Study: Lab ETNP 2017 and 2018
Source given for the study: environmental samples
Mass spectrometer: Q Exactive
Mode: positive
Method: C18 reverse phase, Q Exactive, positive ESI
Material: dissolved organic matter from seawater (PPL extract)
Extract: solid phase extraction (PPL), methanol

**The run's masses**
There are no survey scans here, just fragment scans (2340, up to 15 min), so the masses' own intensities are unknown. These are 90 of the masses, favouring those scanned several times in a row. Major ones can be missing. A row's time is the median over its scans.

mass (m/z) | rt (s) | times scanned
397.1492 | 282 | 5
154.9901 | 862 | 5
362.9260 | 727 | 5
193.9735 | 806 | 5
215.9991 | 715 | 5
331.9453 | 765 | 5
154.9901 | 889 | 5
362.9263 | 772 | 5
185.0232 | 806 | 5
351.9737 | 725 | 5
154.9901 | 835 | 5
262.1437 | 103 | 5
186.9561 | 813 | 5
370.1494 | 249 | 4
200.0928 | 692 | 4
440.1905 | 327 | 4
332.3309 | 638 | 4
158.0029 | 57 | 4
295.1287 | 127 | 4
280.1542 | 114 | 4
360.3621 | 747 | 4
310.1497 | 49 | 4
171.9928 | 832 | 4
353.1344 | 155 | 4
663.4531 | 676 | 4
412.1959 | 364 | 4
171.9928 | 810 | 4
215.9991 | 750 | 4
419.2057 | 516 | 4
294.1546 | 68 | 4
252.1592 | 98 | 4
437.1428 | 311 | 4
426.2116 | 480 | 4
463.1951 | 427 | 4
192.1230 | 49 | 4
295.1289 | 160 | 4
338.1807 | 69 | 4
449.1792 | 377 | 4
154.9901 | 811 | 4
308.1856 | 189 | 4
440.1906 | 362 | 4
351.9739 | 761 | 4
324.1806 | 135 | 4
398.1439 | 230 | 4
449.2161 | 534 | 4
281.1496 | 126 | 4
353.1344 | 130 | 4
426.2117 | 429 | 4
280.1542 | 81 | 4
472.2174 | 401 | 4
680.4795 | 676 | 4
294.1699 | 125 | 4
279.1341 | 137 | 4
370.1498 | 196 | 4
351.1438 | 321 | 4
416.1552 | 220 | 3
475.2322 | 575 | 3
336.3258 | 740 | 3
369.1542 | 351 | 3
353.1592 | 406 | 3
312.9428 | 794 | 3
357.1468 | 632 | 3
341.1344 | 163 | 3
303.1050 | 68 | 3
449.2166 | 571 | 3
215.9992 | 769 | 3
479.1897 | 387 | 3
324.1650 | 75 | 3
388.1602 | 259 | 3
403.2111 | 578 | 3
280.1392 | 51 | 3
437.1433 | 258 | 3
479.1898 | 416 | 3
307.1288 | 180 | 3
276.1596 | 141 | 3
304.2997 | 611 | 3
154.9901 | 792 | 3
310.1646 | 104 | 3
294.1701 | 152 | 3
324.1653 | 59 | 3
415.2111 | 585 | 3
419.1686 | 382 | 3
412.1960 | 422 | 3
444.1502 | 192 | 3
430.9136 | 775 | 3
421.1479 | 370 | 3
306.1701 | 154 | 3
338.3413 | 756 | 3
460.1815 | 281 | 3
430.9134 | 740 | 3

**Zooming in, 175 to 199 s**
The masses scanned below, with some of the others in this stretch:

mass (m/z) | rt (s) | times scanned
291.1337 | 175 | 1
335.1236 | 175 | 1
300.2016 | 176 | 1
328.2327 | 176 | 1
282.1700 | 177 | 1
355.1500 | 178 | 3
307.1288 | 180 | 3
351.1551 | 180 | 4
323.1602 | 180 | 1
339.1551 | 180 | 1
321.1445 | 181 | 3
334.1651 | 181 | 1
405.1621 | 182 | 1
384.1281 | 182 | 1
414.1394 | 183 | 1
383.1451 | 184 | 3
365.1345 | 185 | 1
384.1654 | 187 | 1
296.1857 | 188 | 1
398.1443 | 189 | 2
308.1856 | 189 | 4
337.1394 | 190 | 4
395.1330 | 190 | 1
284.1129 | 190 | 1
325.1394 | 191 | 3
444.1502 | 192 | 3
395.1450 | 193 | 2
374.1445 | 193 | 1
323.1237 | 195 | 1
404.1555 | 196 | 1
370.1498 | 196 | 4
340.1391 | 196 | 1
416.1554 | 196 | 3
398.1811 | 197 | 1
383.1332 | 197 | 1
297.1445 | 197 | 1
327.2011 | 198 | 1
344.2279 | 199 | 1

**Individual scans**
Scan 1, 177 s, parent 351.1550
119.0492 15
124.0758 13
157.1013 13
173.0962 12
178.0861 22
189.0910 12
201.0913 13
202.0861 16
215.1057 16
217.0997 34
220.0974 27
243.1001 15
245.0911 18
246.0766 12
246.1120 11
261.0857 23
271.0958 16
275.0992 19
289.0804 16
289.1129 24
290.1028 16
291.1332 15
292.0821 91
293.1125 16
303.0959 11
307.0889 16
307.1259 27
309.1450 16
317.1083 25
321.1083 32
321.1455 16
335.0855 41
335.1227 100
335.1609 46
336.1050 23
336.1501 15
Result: Tentative composition C17H23N2O6+. A better scan would help confirm this.

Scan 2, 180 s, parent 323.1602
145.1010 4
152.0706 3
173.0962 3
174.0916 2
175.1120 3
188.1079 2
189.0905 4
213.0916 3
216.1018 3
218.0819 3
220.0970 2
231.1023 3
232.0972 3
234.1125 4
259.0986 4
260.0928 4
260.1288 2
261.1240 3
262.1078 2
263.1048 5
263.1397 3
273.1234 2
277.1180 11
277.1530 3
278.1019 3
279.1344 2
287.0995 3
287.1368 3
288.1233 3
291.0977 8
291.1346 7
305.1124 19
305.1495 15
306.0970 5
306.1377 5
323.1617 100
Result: Tentative composition C16H23N2O5+. A better scan would help confirm this. (p = 0.87).
Peak formulas, by exact mass:
  323.1617 = C16H23N2O5+ (precursor)
  305.1495 = C16H21N2O4+ loss of H2O
  291.1346 = C15H19N2O4+ loss of CH4O
  288.1233 = C16H18NO4+ loss of H2O + NH3
  279.1344 = C14H19N2O4+ loss of C2H4O
  278.1019 = C14H16NO5+ loss of C2H7N
  277.1180 = C14H17N2O4+ loss of C2H6O
  273.1234 = C15H17N2O3+
  263.1397 = C14H19N2O3+ loss of C2H4O2
  262.1078 = C14H16NO4+ loss of C2H7NO
  261.1240 = C14H17N2O3+ loss of C2H6O2
  260.1288 = C15H18NO3+ loss of CH5NO2
  234.1125 = C13H16NO3+ loss of C3H7NO2
  232.0972 = C13H14NO3+ loss of C3H9NO2
  231.1023 = C14H15O3+ loss of C2H8N2O2
  220.0970 = C12H14NO3+ loss of C4H9NO2
  218.0819 = C12H12NO3+ loss of C4H11NO2
  216.1018 = C13H14NO2+ loss of C3H9NO3
  213.0916 = C14H13O2+
  189.0905 = C12H13O2+ loss of C4H10N2O3
  188.1079 = C12H14NO+ loss of C4H9NO4
  175.1120 = C12H15O+ loss of C4H8N2O4
  174.0916 = C11H12NO+ loss of C5H11NO4
  173.0962 = C12H13O+ loss of C4H10N2O4
  152.0706 = C8H10NO2+ loss of C8H13NO3
  145.1010 = C11H13+ loss of C5H10N2O5

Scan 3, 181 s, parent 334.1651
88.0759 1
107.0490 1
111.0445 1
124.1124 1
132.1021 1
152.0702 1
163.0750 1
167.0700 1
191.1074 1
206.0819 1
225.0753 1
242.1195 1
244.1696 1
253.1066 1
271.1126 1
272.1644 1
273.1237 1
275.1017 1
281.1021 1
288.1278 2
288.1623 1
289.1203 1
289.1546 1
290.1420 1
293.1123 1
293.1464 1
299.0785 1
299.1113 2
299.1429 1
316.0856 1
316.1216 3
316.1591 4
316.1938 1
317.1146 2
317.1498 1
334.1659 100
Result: Tentative composition C18H24NO5+. A better scan would help confirm this.

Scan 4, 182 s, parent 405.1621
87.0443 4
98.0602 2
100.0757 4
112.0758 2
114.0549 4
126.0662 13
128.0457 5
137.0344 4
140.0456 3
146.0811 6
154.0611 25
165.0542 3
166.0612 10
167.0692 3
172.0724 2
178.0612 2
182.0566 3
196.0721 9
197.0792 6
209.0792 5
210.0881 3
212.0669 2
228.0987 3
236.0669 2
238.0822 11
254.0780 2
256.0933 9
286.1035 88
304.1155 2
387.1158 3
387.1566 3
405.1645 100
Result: By mass alone: 154.0611 C6H8N3O2+, 146.0811 C6H12NO3+, 126.0662 C5H8N3O+. No formula scored well. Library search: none.

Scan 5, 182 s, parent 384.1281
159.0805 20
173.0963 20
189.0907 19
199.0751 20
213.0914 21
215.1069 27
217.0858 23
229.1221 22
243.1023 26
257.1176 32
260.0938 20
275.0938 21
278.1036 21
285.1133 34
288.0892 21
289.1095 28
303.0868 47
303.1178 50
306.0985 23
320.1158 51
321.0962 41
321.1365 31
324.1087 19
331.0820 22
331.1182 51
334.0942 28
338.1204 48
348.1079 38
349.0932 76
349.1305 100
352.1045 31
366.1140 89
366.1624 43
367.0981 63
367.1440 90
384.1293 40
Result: Tentative composition C17H22NO9+.

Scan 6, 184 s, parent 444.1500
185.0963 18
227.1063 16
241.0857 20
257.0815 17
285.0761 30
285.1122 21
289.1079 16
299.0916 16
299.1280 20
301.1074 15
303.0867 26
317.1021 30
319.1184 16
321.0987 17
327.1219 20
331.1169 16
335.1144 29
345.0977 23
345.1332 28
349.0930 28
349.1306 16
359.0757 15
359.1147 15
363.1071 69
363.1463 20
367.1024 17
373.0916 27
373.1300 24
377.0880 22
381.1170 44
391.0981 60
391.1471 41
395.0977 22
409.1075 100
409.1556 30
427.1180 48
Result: The ion is C19H26NO11+. (p = 0.99).
Peak formulas, by exact mass:
  395.0977 = C18H19O10+
  391.1471 = C16H25NO10+•
  381.1170 = C18H21O9+ loss of CH5NO2
  373.0916 = C19H17O8+
  367.1024 = C17H19O9+ loss of C2H7NO2
  363.1071 = C18H19O8+
  359.0757 = C18H15O8+
  345.0977 = C18H17O7+
  331.1169 = C18H19O6+
  319.1184 = C17H19O6+ loss of C2H7NO5
  317.1021 = C17H17O6+
  303.0867 = C16H15O6+
  301.1074 = C17H17O5+
  299.1280 = C18H19O4+
  299.0916 = C17H15O5+
  289.1079 = C16H17O5+ loss of C3H9NO6
  285.1122 = C17H17O4+
  285.0761 = C16H13O5+
  241.0857 = C15H13O3+
  227.1063 = C15H15O2+
  185.0963 = C13H13O+

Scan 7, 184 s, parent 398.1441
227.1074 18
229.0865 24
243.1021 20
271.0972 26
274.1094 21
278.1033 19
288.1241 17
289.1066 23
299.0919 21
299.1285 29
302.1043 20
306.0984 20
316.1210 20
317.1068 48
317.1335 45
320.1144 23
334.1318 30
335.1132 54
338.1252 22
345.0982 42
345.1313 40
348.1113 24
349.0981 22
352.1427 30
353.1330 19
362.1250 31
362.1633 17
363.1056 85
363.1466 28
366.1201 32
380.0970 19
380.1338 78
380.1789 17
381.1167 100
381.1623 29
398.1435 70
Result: The ion is C18H24NO9+.

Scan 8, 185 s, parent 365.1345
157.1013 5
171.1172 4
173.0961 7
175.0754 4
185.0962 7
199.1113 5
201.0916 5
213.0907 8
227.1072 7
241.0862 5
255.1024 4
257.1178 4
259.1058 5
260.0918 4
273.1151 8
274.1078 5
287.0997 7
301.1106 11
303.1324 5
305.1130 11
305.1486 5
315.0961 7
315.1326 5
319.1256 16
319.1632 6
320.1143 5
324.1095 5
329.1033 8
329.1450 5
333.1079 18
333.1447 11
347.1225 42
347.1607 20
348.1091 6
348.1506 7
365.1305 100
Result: Precursor loses NH3 to 348.1091, CH4O to 333.1079, CH3NO to 320.1143, C2H4O2 to 305.1130. By mass alone: 171.1172 C13H15+, 157.1013 C12H13+. No formula scored well. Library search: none.

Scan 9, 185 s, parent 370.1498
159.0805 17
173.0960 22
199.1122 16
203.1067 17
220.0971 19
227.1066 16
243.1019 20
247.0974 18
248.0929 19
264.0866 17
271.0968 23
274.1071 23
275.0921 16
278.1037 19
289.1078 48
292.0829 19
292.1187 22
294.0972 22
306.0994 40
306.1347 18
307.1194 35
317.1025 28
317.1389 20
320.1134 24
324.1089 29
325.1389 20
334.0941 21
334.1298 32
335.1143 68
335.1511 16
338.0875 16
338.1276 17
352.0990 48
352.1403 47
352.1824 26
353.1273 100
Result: Precursor loses H2O to 352.1403, 2 H2O to 334.1298, C2H6O to 324.1089, CH2O2 + H2O to 306.1347. No formula scored well. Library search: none.

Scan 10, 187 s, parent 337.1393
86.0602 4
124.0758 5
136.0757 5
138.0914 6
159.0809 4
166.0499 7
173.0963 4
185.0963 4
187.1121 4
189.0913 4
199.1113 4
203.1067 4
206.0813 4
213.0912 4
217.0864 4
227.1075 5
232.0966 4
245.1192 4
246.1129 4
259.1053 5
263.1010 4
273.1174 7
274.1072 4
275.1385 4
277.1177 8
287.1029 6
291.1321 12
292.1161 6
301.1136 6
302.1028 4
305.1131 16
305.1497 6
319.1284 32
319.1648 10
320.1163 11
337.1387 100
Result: Tentative composition C16H21N2O6+. (p = 0.90).
Peak formulas, by exact mass:
  337.1387 = C16H21N2O6+ (precursor)
  319.1284 = C16H19N2O5+ loss of H2O
  305.1131 = C15H17N2O5+ loss of CH4O
  302.1028 = C16H16NO5+ loss of H2O + NH3
  287.1029 = C15H15N2O4+
  277.1177 = C14H17N2O4+ loss of C2H4O2
  275.1385 = C15H19N2O3+ loss of CH2O3
  274.1072 = C15H16NO4+ loss of CH5NO2
  259.1053 = C11H17NO6+•
  246.1129 = C14H16NO3+ loss of C2H5NO3
  232.0966 = C13H14NO3+ loss of C3H7NO3
  227.1075 = C15H15O2+ loss of CH6N2O4
  217.0864 = C13H13O3+ loss of C3H8N2O3
  213.0912 = C14H13O2+ loss of C2H8N2O4
  206.0813 = C11H12NO3+ loss of C5H9NO3
  203.1067 = C13H15O2+ loss of C3H6N2O4
  199.1113 = C14H15O+ loss of C2H6N2O5
  189.0913 = C12H13O2+ loss of C4H8N2O4
  187.1121 = C13H15O+ loss of C3H6N2O5
  185.0963 = C13H13O+ loss of C3H8N2O5
  173.0963 = C12H13O+ loss of C4H8N2O5
  166.0499 = C8H8NO3+ loss of C8H13NO3
  159.0809 = C11H11O+ loss of C5H10N2O5
  138.0914 = C8H12NO+ loss of C8H9NO5
  136.0757 = C8H10NO+
  124.0758 = C7H10NO+
  86.0602 = C4H8NO+

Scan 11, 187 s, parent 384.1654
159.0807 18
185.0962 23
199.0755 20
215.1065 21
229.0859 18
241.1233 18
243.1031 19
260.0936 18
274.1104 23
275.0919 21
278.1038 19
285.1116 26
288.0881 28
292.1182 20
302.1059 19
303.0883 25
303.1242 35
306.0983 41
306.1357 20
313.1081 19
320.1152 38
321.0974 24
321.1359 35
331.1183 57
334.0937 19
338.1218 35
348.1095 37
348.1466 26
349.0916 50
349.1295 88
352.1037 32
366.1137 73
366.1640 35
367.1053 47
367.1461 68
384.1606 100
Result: Precursor loses H2O + NH3 to 349.1295. No formula scored well. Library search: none.

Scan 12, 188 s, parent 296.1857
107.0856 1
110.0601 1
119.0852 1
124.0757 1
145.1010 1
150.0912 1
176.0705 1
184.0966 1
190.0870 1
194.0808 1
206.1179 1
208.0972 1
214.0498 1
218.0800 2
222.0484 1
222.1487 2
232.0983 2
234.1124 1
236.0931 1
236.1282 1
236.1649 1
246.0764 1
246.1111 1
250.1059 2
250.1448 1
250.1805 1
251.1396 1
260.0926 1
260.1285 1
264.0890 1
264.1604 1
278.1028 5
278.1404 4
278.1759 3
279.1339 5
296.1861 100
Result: Tentative composition C16H26NO4+.

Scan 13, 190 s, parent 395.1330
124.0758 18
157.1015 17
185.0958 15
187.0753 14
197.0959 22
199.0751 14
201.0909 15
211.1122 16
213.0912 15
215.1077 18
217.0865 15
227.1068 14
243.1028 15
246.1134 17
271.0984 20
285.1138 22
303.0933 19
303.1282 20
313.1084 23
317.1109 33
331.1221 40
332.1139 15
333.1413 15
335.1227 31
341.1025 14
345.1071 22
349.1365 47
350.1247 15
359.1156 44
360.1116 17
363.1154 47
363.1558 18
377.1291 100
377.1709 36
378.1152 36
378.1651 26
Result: Precursor loses 3 H2O to 341.1025. By mass alone: 157.1015 C12H13+, 124.0758 C7H10NO+. No formula scored well. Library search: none.

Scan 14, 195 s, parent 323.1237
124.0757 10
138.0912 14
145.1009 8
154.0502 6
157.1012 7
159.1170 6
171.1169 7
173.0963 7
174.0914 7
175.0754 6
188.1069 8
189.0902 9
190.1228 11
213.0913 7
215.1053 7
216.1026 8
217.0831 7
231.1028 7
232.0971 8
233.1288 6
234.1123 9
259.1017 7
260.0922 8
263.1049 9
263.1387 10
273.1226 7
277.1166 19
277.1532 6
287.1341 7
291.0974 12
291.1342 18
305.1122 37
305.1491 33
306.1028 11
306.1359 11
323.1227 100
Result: Tentative composition C15H19N2O6+. (p = 0.76).
Peak formulas, by exact mass:
  323.1227 = C15H19N2O6+ (precursor)
  291.0974 = C14H15N2O5+ loss of CH4O
  260.0922 = C14H14NO4+ loss of CH5NO2
  234.1123 = C13H16NO3+ loss of C2H3NO3
  233.1288 = C13H17N2O2+ loss of C2H2O4
  232.0971 = C13H14NO3+ loss of C2H5NO3
  216.1026 = C13H14NO2+ loss of C2H5NO4
  213.0913 = C14H13O2+ loss of CH6N2O4
  190.1228 = C12H16NO+ loss of C3H3NO5
  189.0902 = C12H13O2+ loss of C3H6N2O4
  188.1069 = C12H14NO+ loss of C3H5NO5
  175.0754 = C11H11O2+ loss of C4H8N2O4
  174.0914 = C11H12NO+ loss of C4H7NO5
  173.0963 = C12H13O+ loss of C3H6N2O5
  171.1169 = C13H15+ loss of C2H4N2O6
  159.1170 = C12H15+ loss of C3H4N2O6
  157.1012 = C12H13+ loss of C3H6N2O6
  154.0502 = C7H8NO3+ loss of C8H11NO3
  145.1009 = C11H13+ loss of C4H6N2O6
  138.0912 = C8H12NO+ loss of C7H7NO5
  124.0757 = C7H10NO+ loss of C8H9NO5

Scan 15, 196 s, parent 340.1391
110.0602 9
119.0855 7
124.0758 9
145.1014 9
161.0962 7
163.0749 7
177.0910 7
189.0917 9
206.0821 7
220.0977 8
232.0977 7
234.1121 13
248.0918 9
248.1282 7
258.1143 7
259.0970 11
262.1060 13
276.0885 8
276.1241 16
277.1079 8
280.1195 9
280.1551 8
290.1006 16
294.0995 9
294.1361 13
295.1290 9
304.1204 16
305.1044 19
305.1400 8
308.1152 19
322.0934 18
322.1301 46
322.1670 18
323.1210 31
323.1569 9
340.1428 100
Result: The ion is C16H22NO7+. Another ion of the same compound would help confirm this.

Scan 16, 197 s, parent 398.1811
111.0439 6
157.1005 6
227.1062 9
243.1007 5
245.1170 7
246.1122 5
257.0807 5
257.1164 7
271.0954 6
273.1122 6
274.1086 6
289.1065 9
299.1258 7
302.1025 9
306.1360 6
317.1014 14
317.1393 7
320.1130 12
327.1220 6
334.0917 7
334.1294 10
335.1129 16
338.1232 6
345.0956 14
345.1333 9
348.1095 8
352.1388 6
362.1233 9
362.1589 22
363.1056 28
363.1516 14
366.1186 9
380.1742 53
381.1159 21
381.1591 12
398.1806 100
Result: Tentative composition C19H28NO8+.

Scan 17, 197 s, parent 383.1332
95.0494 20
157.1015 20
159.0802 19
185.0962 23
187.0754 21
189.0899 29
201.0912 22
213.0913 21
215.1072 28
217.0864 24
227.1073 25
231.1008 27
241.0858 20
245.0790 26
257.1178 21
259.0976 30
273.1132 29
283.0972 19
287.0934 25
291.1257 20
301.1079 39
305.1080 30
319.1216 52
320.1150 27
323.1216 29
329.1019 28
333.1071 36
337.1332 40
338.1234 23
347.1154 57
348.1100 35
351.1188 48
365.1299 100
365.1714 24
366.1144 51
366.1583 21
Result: Precursor loses 3 H2O to 329.1019. By mass alone: 157.1015 C12H13+, 95.0494 C6H7O+. No formula scored well. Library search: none.

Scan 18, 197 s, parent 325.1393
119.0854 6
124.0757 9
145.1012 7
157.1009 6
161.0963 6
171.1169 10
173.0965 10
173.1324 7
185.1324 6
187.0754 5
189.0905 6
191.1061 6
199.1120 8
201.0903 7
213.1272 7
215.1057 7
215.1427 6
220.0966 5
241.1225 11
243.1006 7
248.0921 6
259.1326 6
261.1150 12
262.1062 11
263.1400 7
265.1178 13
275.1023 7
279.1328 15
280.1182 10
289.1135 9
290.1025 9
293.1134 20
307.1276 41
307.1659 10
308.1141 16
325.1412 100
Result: The ion is C15H21N2O6+. (p = 0.96).
Peak formulas, by exact mass:
  325.1412 = C15H21N2O6+ (precursor)
  293.1134 = C14H17N2O5+ loss of CH4O
  290.1025 = C15H16NO5+ loss of H2O + NH3
  280.1182 = C14H18NO5+ loss of CH3NO
  275.1023 = C14H15N2O4+
  265.1178 = C13H17N2O4+ loss of C2H4O2
  263.1400 = C14H19N2O3+ loss of CH2O3
  248.0921 = C13H14NO4+ loss of C2H7NO2
  220.0966 = C12H14NO3+ loss of C3H7NO3
  215.1057 = C14H15O2+ loss of CH6N2O4
  201.0903 = C13H13O2+ loss of C2H8N2O4
  199.1120 = C14H15O+ loss of CH6N2O5
  191.1061 = C12H15O2+ loss of C3H6N2O4
  189.0905 = C12H13O2+ loss of C3H8N2O4
  187.0754 = C12H11O2+ loss of C3H10N2O4
  185.1324 = C14H17+ loss of CH4N2O6
  173.1324 = C13H17+ loss of C2H4N2O6
  173.0965 = C12H13O+ loss of C3H8N2O5
  171.1169 = C13H15+ loss of C2H6N2O6
  161.0963 = C11H13O+ loss of C4H8N2O5
  157.1009 = C12H13+ loss of C3H8N2O6
  145.1012 = C11H13+ loss of C4H8N2O6
  124.0757 = C7H10NO+
  119.0854 = C9H11+

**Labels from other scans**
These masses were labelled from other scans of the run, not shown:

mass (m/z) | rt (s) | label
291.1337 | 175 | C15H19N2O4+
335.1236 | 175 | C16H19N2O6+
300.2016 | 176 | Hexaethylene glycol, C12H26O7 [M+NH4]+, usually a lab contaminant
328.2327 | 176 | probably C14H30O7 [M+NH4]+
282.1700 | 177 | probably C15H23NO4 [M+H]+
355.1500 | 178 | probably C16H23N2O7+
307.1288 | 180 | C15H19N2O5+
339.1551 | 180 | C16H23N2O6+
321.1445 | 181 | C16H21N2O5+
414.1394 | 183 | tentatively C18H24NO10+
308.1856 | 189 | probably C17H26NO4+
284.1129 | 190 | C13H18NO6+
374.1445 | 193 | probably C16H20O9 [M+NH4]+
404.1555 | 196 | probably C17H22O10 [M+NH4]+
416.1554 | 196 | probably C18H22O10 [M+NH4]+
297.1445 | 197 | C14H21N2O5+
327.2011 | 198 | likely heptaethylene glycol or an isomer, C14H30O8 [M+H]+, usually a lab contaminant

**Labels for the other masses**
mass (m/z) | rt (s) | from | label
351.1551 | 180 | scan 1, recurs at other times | tentatively C17H23N2O6+ (perhaps background, or a peak's tail)
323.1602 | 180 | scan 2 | tentatively C16H23N2O5+
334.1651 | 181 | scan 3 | tentatively C18H24NO5+
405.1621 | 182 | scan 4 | not assigned
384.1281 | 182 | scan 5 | tentatively C17H22NO9+
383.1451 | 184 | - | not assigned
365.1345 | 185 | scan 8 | not assigned
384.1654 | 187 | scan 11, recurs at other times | not assigned (perhaps background, or a peak's tail)
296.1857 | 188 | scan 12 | tentatively C16H26NO4+
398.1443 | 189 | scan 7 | probably C18H24NO9+
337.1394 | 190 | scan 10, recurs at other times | tentatively C16H21N2O6+ (perhaps background, or a peak's tail)
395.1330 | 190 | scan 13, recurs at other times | not assigned (perhaps background, or a peak's tail)
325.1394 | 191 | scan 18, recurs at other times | C15H21N2O6+ (perhaps background, or a peak's tail)
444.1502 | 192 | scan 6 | C19H26NO11+
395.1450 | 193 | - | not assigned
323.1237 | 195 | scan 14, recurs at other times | tentatively C15H19N2O6+ (perhaps background, or a peak's tail)
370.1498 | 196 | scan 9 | not assigned
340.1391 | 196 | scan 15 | probably C16H22NO7+
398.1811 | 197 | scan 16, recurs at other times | tentatively C19H28NO8+ (perhaps background, or a peak's tail)
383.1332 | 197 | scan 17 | not assigned
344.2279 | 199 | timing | probably [M+NH4]+ of the molecule that gives 327.2011 (likely heptaethylene glycol or an isomer), usually a lab contaminant

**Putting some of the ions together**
- At 198 s, 2 masses probably come from one molecule, likely heptaethylene glycol or an isomer (C14H30O8), usually a lab contaminant: 327.2011 [M+H]+ and 344.2279 [M+NH4]+.